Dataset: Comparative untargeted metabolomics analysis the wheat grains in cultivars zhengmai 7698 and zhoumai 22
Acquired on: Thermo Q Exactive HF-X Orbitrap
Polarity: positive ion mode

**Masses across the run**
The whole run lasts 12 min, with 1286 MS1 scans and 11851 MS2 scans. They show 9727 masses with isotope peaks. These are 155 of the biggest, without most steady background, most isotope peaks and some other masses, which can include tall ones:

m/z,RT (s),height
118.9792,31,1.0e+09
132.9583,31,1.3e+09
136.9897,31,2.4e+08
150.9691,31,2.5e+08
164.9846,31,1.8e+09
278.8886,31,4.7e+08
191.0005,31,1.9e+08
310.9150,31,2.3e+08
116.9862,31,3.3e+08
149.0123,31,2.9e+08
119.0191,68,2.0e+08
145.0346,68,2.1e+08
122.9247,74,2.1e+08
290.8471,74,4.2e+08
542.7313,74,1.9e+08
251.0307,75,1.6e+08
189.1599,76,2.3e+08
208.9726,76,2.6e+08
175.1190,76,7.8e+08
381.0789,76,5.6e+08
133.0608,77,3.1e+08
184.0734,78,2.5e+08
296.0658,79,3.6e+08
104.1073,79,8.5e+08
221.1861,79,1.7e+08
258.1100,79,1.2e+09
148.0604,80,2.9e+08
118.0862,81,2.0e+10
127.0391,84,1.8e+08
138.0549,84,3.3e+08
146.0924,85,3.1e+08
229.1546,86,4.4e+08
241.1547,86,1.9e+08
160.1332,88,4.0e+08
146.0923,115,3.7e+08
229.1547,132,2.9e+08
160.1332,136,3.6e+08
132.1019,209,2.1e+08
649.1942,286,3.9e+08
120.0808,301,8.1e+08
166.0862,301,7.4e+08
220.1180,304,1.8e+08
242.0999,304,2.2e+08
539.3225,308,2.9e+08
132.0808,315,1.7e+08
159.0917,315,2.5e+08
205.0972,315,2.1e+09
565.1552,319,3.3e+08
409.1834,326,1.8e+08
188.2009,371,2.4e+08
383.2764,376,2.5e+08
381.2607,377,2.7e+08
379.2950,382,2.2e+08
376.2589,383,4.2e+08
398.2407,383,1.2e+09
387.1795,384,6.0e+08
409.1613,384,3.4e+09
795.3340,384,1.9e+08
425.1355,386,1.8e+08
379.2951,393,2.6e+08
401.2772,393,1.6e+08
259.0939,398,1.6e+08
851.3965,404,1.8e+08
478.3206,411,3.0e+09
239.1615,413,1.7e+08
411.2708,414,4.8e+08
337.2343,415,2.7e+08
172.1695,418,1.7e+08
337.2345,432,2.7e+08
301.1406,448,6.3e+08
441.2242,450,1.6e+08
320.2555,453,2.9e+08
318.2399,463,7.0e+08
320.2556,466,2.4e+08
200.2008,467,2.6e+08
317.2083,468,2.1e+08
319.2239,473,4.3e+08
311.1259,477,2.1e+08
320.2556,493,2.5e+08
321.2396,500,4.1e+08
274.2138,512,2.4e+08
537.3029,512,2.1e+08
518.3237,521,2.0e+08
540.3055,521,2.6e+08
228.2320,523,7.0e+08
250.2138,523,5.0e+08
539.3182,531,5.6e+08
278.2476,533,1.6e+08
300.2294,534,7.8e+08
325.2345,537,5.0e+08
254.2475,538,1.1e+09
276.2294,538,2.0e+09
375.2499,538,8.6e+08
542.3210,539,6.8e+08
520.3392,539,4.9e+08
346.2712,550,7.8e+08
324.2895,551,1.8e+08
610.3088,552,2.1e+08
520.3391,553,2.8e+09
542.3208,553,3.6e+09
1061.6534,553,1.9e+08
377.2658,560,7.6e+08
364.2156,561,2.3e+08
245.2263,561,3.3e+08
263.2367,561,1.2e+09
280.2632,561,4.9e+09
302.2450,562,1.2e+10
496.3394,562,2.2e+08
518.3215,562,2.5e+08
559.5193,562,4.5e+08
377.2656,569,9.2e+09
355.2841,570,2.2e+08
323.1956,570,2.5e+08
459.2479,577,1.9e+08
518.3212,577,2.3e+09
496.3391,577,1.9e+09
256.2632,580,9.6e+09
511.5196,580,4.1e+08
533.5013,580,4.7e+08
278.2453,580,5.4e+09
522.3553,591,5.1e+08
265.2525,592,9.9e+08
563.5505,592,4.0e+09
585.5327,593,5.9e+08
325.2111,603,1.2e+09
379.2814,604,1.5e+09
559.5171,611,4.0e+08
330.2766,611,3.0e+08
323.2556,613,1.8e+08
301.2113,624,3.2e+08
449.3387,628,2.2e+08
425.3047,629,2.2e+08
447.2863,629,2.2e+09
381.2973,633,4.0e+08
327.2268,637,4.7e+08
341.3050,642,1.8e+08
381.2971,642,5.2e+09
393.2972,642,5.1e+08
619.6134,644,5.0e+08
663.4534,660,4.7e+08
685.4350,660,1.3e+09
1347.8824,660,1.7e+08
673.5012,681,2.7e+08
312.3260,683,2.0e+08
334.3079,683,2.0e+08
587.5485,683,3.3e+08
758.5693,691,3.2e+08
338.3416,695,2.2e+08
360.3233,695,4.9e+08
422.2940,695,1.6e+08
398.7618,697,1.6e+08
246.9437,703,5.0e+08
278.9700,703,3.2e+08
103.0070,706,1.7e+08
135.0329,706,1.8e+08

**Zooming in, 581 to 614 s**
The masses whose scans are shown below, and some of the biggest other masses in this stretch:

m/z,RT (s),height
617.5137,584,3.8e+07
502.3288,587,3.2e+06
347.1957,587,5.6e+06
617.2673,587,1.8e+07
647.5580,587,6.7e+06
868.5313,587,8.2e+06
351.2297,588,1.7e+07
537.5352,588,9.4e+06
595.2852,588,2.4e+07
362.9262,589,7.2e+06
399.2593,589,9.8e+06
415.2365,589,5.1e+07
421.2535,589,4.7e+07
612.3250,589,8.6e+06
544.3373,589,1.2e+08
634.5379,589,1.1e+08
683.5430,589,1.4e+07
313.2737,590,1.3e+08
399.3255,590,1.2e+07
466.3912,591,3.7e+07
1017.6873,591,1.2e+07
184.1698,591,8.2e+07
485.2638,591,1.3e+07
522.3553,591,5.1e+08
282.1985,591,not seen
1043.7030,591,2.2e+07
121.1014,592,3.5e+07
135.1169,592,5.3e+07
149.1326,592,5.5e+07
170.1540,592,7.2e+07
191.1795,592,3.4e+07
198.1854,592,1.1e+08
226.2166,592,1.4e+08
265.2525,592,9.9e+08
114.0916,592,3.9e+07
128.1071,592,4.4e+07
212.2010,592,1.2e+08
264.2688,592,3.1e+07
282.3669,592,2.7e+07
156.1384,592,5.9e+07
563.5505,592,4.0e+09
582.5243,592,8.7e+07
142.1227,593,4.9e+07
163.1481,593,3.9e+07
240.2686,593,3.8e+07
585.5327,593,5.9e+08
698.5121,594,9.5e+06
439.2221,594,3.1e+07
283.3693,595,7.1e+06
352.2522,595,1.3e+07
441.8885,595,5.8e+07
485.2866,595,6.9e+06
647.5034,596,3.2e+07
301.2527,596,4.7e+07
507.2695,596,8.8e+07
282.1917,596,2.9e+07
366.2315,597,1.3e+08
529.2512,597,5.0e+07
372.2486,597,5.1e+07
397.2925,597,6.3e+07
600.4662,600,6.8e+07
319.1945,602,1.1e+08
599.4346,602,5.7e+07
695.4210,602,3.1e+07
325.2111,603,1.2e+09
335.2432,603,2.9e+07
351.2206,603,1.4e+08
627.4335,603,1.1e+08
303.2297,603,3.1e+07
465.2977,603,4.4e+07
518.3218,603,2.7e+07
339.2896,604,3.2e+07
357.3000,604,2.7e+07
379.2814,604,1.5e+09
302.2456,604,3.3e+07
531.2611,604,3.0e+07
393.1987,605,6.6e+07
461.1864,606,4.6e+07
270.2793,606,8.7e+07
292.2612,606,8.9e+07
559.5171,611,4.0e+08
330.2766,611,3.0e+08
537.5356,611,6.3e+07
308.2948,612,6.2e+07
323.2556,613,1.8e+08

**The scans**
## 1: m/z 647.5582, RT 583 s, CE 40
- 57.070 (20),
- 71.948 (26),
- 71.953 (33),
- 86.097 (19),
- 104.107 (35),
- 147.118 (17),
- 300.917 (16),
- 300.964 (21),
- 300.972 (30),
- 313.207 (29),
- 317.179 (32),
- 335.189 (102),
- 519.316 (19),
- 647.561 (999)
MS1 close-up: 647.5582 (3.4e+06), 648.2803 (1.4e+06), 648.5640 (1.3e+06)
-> Low-mass fragments fit 147.118 C11H15+, 104.107 C5H14NO+, 86.097 C5H12N+, 57.070 C4H9+. Possible markers: 104.107 (choline), 86.097 (leucine or isoleucine immonium).

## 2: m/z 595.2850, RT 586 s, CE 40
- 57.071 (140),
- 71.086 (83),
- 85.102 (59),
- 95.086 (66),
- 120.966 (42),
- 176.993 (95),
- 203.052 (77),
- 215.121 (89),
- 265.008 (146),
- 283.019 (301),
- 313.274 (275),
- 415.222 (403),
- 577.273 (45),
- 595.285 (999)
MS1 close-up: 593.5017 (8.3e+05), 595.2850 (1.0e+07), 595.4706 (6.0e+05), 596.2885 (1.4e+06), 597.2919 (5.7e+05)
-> Likely the lipid LPI 16:0 (C25H49O12P, [M+Na]+).
Fragment ions: 57.071 C4H9+; 71.086 C5H11+; 85.102 C6H13+; 95.086 C7H11+; 176.993 C3H7NaO5P+; 203.052 C6H12NaO6+; 265.008 C6H11NaO8P+; 283.019 C6H13NaO9P+; 313.274 C19H37O3+; 415.222 C19H37NaO6P+; 595.285 C25H49NaO12P+ precursor

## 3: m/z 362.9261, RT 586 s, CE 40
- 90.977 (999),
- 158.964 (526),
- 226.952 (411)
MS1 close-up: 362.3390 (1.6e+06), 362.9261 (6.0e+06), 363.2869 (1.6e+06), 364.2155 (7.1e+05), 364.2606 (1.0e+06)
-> Likely salt cluster ion.

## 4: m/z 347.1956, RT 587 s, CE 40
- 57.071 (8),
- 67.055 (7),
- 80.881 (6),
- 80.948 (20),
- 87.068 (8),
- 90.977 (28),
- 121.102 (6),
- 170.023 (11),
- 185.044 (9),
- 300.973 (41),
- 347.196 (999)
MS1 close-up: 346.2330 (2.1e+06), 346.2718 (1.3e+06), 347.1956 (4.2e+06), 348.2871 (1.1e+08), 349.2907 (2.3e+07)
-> Low-mass fragments fit 121.102 C9H13+, 67.055 C5H7+.

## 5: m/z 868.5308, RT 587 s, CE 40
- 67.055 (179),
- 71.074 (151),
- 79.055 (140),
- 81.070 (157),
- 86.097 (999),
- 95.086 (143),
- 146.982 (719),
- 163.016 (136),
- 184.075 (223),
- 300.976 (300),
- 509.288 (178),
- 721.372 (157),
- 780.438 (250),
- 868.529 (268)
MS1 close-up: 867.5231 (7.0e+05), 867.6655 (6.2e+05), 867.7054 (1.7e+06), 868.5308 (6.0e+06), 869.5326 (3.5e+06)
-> Tentatively the lipid PC 36:4;O4 (C44H80NO12P, [M+Na]+).
Fragment ions: 67.055 C5H7+; 79.055 C6H7+; 81.070 C6H9+; 86.097 C5H12N+; 95.086 C7H11+; 146.982 C2H5NaO4P+; 300.976 C10H6O9P+; 868.529 C44H80NNaO12P+ precursor

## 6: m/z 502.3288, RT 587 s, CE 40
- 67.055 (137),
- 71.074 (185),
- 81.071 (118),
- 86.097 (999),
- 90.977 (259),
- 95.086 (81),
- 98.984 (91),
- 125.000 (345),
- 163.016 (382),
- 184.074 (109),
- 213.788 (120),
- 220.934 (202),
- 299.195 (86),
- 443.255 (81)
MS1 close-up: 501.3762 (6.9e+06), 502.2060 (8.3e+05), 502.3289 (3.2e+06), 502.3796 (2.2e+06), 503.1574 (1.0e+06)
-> Tentative composition C26H49NO6P+.
Fragment ions: 67.055 C5H7+; 81.071 C6H9+; 86.097 C5H12N+; 95.086 C7H11+; 98.984 H4O4P+; 125.000 C2H6O4P+; 163.016 C5H8O4P+; 184.074 C5H15NO4P+

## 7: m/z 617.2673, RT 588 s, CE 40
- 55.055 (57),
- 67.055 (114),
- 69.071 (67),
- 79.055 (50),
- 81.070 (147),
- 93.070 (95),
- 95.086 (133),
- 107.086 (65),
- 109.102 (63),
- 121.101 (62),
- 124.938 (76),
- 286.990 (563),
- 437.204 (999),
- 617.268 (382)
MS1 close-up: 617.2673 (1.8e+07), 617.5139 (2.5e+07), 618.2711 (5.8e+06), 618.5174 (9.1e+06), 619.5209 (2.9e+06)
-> Appears at about the same time as scan 2, and together they fit one molecule, C25H49O12P, as [M+Na]+ there and [M+2Na-H]+ here. From this scan alone: Neutral losses: C6H12O6 to 437.204. Low-mass fragments fit 121.101 C9H13+, 109.102 C8H13+, 107.086 C8H11+, 95.086 C7H11+, 93.070 C7H9+, 81.070 C6H9+, 69.071 C5H9+, 67.055 C5H7+, 55.055 C4H7+. The spectrum may be mixed.

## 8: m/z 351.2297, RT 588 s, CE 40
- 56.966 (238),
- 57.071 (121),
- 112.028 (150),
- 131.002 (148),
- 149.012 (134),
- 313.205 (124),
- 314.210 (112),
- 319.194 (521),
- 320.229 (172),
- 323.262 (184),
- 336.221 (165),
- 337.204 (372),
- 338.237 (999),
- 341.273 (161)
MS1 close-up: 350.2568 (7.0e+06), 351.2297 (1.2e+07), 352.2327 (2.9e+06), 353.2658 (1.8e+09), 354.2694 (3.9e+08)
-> Low-mass fragments fit 57.071 C4H9+.

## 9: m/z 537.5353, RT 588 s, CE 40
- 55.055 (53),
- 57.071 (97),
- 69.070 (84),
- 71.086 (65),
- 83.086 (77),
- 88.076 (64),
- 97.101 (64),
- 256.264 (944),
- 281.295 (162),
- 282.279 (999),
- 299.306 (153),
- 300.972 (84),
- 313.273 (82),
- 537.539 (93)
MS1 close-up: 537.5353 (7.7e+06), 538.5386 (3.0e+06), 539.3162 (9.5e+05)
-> C34H69N2O2+; most likely C34H68N2O2 as [M+H]+. No structure assigned. Likely class: Fatty Acyls.
Ranked candidates for C34H65NO2 [M+NH4]+: N-hexadecanoyloctadec-9-enamide, CCCCCCCCC=CCCCCCCCC(=O)NC(=O)CCCCCCCCCCCCCCC: 15%; something else: 85%
Fragment ions: 55.055 C4H7+; 57.071 C4H9+; 69.070 C5H9+; 71.086 C5H11+; 83.086 C6H11+; 88.076 C4H10NO+; 97.101 C7H13+; 256.264 C16H34NO+; 281.295 C18H37N2+; 282.279 C18H36NO+; 299.306 C18H39N2O+; 537.539 C34H69N2O2+ precursor

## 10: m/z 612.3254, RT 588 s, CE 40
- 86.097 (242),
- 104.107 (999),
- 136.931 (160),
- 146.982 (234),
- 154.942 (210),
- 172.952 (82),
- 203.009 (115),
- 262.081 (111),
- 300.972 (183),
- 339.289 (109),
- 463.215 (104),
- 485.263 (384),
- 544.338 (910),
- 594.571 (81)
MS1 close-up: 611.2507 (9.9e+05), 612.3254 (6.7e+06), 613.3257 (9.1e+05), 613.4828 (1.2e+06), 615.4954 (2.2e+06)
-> Low-mass fragments fit 104.107 C5H14NO+, 86.097 C5H12N+. Possible markers: 104.107 (choline), 86.097 (leucine or isoleucine immonium).

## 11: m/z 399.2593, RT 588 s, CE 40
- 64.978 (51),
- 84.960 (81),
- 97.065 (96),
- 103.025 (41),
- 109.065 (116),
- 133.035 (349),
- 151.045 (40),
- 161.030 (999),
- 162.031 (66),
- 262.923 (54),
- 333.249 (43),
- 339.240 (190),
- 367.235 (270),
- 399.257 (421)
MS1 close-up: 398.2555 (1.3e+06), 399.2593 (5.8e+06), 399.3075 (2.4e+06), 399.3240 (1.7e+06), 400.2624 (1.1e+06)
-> Neutral losses: CH4O to 367.235. Low-mass fragments fit 109.065 C7H9O+, 97.065 C6H9O+.

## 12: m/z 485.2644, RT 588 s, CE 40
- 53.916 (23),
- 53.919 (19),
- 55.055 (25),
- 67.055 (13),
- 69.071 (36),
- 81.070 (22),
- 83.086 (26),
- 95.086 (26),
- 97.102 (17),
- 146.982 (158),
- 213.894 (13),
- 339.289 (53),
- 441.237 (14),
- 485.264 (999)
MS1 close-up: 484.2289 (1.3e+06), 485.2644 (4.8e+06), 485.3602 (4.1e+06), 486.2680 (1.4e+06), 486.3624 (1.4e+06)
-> Tentative composition C23H43NaO7P+.
Ranked candidates for C23H43O7P [M+Na]+: CCCCCCCCC=CCCCCCCCC(=O)OCC(O)COP1(=O)OCCO1 (in silico): 13%; something else: 87%
Fragment ions: 55.055 C4H7+; 67.055 C5H7+; 69.071 C5H9+; 81.070 C6H9+; 83.086 C6H11+; 95.086 C7H11+; 97.102 C7H13+; 146.982 C2H5NaO4P+; 485.264 C23H43NaO7P+ precursor

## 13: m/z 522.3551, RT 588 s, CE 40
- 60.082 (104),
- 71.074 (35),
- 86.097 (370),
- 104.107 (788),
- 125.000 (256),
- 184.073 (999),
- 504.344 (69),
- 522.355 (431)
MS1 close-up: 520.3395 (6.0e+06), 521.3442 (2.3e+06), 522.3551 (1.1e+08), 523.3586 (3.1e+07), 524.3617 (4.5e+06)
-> LPC 18:1, C26H52NO7P, [M+H]+; lysophosphatidylcholine by its class-specific fragments.
Fragment ions: 60.082 C3H10N+; 86.097 C5H12N+; 104.107 C5H14NO+; 125.000 C2H6O4P+; 184.073 C5H15NO4P+; 504.344 C26H51NO6P+; 522.355 C26H53NO7P+ precursor

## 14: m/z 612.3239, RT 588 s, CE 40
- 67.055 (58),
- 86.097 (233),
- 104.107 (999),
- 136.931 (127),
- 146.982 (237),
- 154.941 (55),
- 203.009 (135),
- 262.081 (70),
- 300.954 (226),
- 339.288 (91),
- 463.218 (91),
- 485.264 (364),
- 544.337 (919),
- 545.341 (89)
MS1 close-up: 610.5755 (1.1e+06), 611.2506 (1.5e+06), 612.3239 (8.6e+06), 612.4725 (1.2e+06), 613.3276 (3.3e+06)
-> Low-mass fragments fit 104.107 C5H14NO+, 86.097 C5H12N+, 67.055 C5H7+. Possible markers: 104.107 (choline), 86.097 (leucine or isoleucine immonium).

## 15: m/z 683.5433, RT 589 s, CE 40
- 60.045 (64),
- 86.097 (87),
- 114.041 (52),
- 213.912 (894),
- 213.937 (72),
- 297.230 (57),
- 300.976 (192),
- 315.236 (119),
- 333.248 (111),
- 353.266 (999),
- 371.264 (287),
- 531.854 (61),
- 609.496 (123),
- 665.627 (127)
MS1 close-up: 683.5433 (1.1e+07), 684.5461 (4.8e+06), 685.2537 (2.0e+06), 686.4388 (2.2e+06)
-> Tentative composition C38H76NaO8+. A better scan would help confirm this. Much of the strong signal is not assigned to this ion.

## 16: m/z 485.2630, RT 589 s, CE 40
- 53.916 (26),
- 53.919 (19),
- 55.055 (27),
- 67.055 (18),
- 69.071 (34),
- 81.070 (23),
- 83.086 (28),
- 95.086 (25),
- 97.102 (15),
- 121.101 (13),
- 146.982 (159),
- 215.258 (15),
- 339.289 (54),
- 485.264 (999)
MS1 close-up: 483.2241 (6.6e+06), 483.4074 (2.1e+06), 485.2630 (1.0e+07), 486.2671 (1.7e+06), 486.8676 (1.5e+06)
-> Tentative composition C23H43NaO7P+.
Ranked candidates for C23H43O7P [M+Na]+: CCCCCCCCC=CCCCCCCCC(=O)OCC(O)COP1(=O)OCCO1 (in silico): 13%; something else: 87%
Fragment ions: 55.055 C4H7+; 67.055 C5H7+; 69.071 C5H9+; 81.070 C6H9+; 83.086 C6H11+; 95.086 C7H11+; 97.102 C7H13+; 121.101 C9H13+; 146.982 C2H5NaO4P+; 339.289 C21H39O3+; 485.264 C23H43NaO7P+ precursor

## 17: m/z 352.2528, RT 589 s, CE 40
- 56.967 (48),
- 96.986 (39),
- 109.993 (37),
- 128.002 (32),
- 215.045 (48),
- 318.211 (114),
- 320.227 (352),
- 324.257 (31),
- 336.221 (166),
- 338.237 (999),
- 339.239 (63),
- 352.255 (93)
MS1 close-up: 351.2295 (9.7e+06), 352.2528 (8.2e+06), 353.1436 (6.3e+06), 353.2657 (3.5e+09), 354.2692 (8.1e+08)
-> Candidate ion formulas, none certain: C17H38NO4S+, score 0.23. Neutral losses: CH4O to 320.227.

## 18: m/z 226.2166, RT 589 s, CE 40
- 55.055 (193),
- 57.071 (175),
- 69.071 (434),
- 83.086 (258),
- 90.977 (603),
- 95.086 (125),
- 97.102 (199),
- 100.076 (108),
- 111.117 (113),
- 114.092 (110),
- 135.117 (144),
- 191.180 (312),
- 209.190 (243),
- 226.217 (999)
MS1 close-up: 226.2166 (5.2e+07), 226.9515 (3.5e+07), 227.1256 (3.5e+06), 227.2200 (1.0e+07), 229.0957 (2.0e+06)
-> Ion formula C14H28NO+; adduct and structure open. Likely class: Fatty Acyls.
Fragment ions: 55.055 C4H7+; 57.071 C4H9+; 69.071 C5H9+; 83.086 C6H11+; 95.086 C7H11+; 97.102 C7H13+; 100.076 C5H10NO+; 111.117 C8H15+; 114.092 C6H12NO+; 191.180 C14H23+; 209.190 C14H25O+; 226.217 C14H28NO+ precursor

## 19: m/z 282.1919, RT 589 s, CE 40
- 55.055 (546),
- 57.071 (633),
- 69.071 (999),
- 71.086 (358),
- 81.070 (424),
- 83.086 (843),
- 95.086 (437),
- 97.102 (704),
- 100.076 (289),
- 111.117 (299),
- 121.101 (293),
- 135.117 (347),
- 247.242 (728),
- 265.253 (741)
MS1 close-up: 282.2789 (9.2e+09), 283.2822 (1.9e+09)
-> Low-mass fragments fit 81.070 C6H9+, 71.086 C5H11+, 69.071 C5H9+, 57.071 C4H9+, 55.055 C4H7+. The spectrum may be mixed.

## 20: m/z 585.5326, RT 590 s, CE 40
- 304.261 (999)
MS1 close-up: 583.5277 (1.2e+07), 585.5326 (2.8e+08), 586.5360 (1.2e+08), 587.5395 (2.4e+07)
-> Tentative composition C36H70N2NaO2+.
Fragment ions: 304.261 C18H35NNaO+

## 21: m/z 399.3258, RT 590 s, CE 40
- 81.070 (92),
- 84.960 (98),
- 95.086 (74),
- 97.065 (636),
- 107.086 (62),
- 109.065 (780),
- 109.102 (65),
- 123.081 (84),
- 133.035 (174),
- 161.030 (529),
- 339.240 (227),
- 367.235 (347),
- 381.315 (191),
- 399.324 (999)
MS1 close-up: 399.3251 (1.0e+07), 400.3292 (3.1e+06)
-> Low-mass fragments fit 123.081 C8H11O+, 109.102 C8H13+, 109.065 C7H9O+, 107.086 C8H11+, 97.065 C6H9O+, 95.086 C7H11+, 81.070 C6H9+.

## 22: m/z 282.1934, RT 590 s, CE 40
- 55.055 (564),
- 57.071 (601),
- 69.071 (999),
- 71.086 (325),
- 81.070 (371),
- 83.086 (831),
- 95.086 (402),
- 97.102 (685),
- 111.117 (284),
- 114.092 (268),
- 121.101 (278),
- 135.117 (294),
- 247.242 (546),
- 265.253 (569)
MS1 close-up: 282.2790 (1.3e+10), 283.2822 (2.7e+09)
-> Low-mass fragments fit 135.117 C10H15+, 121.101 C9H13+, 111.117 C8H15+, 97.102 C7H13+, 95.086 C7H11+, 83.086 C6H11+, 81.070 C6H9+, 71.086 C5H11+, 69.071 C5H9+, 57.071 C4H9+, 55.055 C4H7+. The spectrum may be mixed.

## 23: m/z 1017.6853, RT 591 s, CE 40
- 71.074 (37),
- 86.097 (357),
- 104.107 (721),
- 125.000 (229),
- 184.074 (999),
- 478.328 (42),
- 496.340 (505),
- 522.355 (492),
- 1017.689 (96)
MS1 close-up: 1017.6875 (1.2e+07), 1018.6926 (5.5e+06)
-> Low-mass fragments fit 104.107 C5H14NO+, 86.097 C5H12N+. Possible markers: 104.107 (choline).

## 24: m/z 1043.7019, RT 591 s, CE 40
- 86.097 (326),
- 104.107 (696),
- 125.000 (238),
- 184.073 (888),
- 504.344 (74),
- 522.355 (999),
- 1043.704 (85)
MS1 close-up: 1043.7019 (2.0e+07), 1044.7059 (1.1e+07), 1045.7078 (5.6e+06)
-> Appears at about the same time as scan 13, and together they fit one molecule, C26H52NO7P, as [M+H]+ there and [2M+H]+ here. That would make the ion C52H105N2O14P2+.
Fragment ions: 86.097 C5H12N+; 104.107 C5H14NO+; 125.000 C2H6O4P+; 184.073 C5H15NO4P+; 504.344 C26H51NO6P+; 1043.704 C52H105N2O14P2+ precursor

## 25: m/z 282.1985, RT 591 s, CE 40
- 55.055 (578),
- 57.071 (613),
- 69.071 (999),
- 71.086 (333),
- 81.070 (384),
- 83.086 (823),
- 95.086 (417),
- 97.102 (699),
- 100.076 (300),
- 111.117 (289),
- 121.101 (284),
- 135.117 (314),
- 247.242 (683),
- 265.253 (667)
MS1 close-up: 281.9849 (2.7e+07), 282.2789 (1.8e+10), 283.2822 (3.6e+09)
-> Low-mass fragments fit 135.117 C10H15+, 121.101 C9H13+, 111.117 C8H15+, 97.102 C7H13+, 95.086 C7H11+, 83.086 C6H11+, 81.070 C6H9+, 71.086 C5H11+, 69.071 C5H9+, 57.071 C4H9+, 55.055 C4H7+.

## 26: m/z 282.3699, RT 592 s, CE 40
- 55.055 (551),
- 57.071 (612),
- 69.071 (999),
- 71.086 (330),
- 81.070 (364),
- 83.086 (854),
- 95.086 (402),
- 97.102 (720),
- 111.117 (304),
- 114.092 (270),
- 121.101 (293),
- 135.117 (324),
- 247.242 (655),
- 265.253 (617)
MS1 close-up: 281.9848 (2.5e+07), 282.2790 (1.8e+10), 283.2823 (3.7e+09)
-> Low-mass fragments fit 81.070 C6H9+, 71.086 C5H11+, 69.071 C5H9+, 57.071 C4H9+, 55.055 C4H7+. The spectrum may be mixed.

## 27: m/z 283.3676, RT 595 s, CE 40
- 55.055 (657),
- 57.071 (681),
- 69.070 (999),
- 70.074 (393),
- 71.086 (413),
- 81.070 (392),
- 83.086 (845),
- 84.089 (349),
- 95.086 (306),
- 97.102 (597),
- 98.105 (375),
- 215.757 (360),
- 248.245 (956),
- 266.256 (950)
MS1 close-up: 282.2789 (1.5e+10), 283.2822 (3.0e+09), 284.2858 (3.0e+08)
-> Low-mass fragments fit 83.086 C6H11+, 81.070 C6H9+, 71.086 C5H11+, 69.070 C5H9+, 57.071 C4H9+, 55.055 C4H7+. The spectrum may be mixed.

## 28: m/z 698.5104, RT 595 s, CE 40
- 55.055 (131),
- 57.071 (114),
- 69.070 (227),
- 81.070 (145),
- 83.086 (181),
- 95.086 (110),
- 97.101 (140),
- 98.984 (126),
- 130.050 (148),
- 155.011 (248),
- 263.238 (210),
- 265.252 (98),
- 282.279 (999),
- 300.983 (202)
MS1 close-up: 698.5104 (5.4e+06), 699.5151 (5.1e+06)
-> Low-mass fragments fit 130.050 C5H8NO3+, 97.101 C7H13+, 95.086 C7H11+, 83.086 C6H11+, 81.070 C6H9+, 69.070 C5H9+, 57.071 C4H9+, 55.055 C4H7+.

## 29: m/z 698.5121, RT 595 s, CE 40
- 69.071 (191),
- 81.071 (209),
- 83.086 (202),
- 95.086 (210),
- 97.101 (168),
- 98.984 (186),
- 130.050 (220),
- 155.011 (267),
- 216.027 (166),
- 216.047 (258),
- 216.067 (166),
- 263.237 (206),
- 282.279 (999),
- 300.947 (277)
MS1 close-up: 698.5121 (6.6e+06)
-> Tentative composition C39H73NO7P+.
Fragment ions: 69.071 C5H9+; 81.071 C6H9+; 83.086 C6H11+; 95.086 C7H11+; 97.101 C7H13+; 98.984 H4O4P+; 130.050 C5H8NO3+; 155.011 C3H8O5P+; 216.027 C4H11NO7P+; 263.237 C18H31O+; 282.279 C18H36NO+

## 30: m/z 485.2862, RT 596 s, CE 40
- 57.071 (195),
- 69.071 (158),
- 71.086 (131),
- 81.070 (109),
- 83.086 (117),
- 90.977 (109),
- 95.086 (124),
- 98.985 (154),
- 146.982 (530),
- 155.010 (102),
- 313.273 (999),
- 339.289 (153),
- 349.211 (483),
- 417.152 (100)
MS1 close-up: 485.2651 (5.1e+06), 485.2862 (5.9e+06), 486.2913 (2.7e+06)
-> Likely the lipid LPG 16:0 (C22H45O9P, [M+H]+).
Fragment ions: 57.071 C4H9+; 69.071 C5H9+; 71.086 C5H11+; 81.070 C6H9+; 83.086 C6H11+; 95.086 C7H11+; 98.985 H4O4P+; 155.010 C3H8O5P+; 313.273 C19H37O3+

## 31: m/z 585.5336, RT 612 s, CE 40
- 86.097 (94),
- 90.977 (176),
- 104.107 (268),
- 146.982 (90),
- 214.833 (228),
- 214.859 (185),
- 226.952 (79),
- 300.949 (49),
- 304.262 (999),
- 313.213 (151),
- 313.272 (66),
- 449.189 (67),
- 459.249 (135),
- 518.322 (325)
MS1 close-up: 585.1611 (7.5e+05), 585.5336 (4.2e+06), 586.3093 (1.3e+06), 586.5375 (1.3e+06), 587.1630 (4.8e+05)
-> Tentative composition C36H70N2NaO2+. A better scan would help confirm this.
Fragment ions: 86.097 C5H12N+; 104.107 C5H14NO+; 304.262 C18H35NNaO+

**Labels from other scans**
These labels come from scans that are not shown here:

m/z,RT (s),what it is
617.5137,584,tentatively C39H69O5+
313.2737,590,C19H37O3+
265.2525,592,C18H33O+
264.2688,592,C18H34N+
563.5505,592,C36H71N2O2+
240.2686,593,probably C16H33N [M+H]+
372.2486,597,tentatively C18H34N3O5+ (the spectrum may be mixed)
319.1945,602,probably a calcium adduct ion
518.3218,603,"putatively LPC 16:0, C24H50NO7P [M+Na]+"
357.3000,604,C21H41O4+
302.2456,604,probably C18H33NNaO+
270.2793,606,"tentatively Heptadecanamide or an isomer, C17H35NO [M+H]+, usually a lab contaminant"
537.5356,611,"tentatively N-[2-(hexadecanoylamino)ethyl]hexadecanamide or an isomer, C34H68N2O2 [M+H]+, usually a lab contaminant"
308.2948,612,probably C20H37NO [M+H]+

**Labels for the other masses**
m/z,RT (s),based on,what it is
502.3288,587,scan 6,tentatively C26H49NO6P+
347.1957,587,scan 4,unknown
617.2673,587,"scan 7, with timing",probably [M+2Na-H]+ of the molecule that gives 595.2852 (likely LPI 16:0)
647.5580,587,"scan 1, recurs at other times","unknown (perhaps background, or a peak's tail)"
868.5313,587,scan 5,"tentatively PC 36:4;O4, C44H80NO12P [M+Na]+"
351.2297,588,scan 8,unknown
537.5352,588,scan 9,probably C34H68N2O2 [M+H]+
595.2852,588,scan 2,"likely LPI 16:0, C25H49O12P [M+Na]+"
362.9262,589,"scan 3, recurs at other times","probably a salt cluster ion (perhaps background, or a peak's tail)"
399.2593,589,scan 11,unknown
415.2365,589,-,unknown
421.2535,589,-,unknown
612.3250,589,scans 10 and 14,unknown
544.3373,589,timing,probably [M+Na]+ of the molecule that gives 522.3553 (LPC 18:1)
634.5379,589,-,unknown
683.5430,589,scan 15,tentatively C38H76NaO8+ (the spectrum may be mixed)
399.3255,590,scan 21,unknown
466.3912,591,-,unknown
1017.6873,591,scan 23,unknown
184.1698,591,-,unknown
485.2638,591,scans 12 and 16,tentatively C23H43NaO7P+
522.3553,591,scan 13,"LPC 18:1, C26H52NO7P [M+H]+"
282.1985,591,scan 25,unknown
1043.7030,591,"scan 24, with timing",probably [2M+H]+ of the molecule that gives 522.3553 (LPC 18:1)
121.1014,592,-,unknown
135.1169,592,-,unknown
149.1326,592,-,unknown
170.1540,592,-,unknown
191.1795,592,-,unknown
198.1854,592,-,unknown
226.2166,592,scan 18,C14H28NO+
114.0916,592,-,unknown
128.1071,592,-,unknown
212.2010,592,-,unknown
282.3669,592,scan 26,unknown
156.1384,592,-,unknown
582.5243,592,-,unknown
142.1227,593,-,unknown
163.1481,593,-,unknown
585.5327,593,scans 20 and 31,tentatively C36H70N2NaO2+
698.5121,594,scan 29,tentatively C39H73NO7P+
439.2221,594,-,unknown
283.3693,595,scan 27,unknown
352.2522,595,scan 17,unknown
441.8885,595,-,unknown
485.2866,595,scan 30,"likely LPG 16:0, C22H45O9P [M+H]+"
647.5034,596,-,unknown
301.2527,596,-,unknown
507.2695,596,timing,probably [M+Na]+ of the molecule that gives 485.2866 (likely LPG 16:0)
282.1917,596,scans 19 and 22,unknown
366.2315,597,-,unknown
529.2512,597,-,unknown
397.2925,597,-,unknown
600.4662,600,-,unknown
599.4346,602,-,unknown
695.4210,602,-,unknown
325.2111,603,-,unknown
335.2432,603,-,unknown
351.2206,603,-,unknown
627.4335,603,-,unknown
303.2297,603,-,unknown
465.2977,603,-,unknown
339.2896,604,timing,probably [M+H-H2O]+ of the molecule that gives 357.3000 (C21H40O4)
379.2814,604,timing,probably [M+Na]+ of the molecule that gives 357.3000 (C21H40O4)
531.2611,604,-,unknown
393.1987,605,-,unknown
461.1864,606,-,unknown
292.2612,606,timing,"probably [M+Na]+ of the molecule that gives 270.2793 (tentatively Heptadecanamide or an isomer), usually a lab contaminant"
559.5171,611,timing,"probably [M+Na]+ of the molecule that gives 537.5356 (tentatively N-[2-(hexadecanoylamino)ethyl]hexadecanamide or an isomer), usually a lab contaminant"
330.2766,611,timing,probably [M+Na]+ of the molecule that gives 308.2948 (C20H37NO)
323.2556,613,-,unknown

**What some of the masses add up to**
- At 588 s, 2 masses probably come from one molecule, likely LPI 16:0 (C25H49O12P): 595.2852 [M+Na]+ and 617.2673 [M+2Na-H]+.
- At 591 s, 3 masses probably come from one molecule, LPC 18:1 (C26H52NO7P): 522.3553 [M+H]+, 544.3373 [M+Na]+ and 1043.7030 [2M+H]+.
- At 595 s, 2 masses probably come from one molecule, likely LPG 16:0 (C22H45O9P): 485.2866 [M+H]+ and 507.2695 [M+Na]+.
- At 604 s, 3 masses probably come from one molecule, C21H40O4: 357.3000 [M+H]+, 379.2814 [M+Na]+ and 339.2896 [M+H-H2O]+.
- At 606 s, 2 masses probably come from one molecule, tentatively Heptadecanamide or an isomer (C17H35NO), usually a lab contaminant: 270.2793 [M+H]+ and 292.2612 [M+Na]+.
- At 611 s, 2 masses probably come from one molecule, tentatively N-[2-(hexadecanoylamino)ethyl]hexadecanamide or an isomer (C34H68N2O2), usually a lab contaminant: 537.5356 [M+H]+ and 559.5171 [M+Na]+.
- At 612 s, 2 masses probably come from one molecule, C20H37NO: 308.2948 [M+H]+ and 330.2766 [M+Na]+.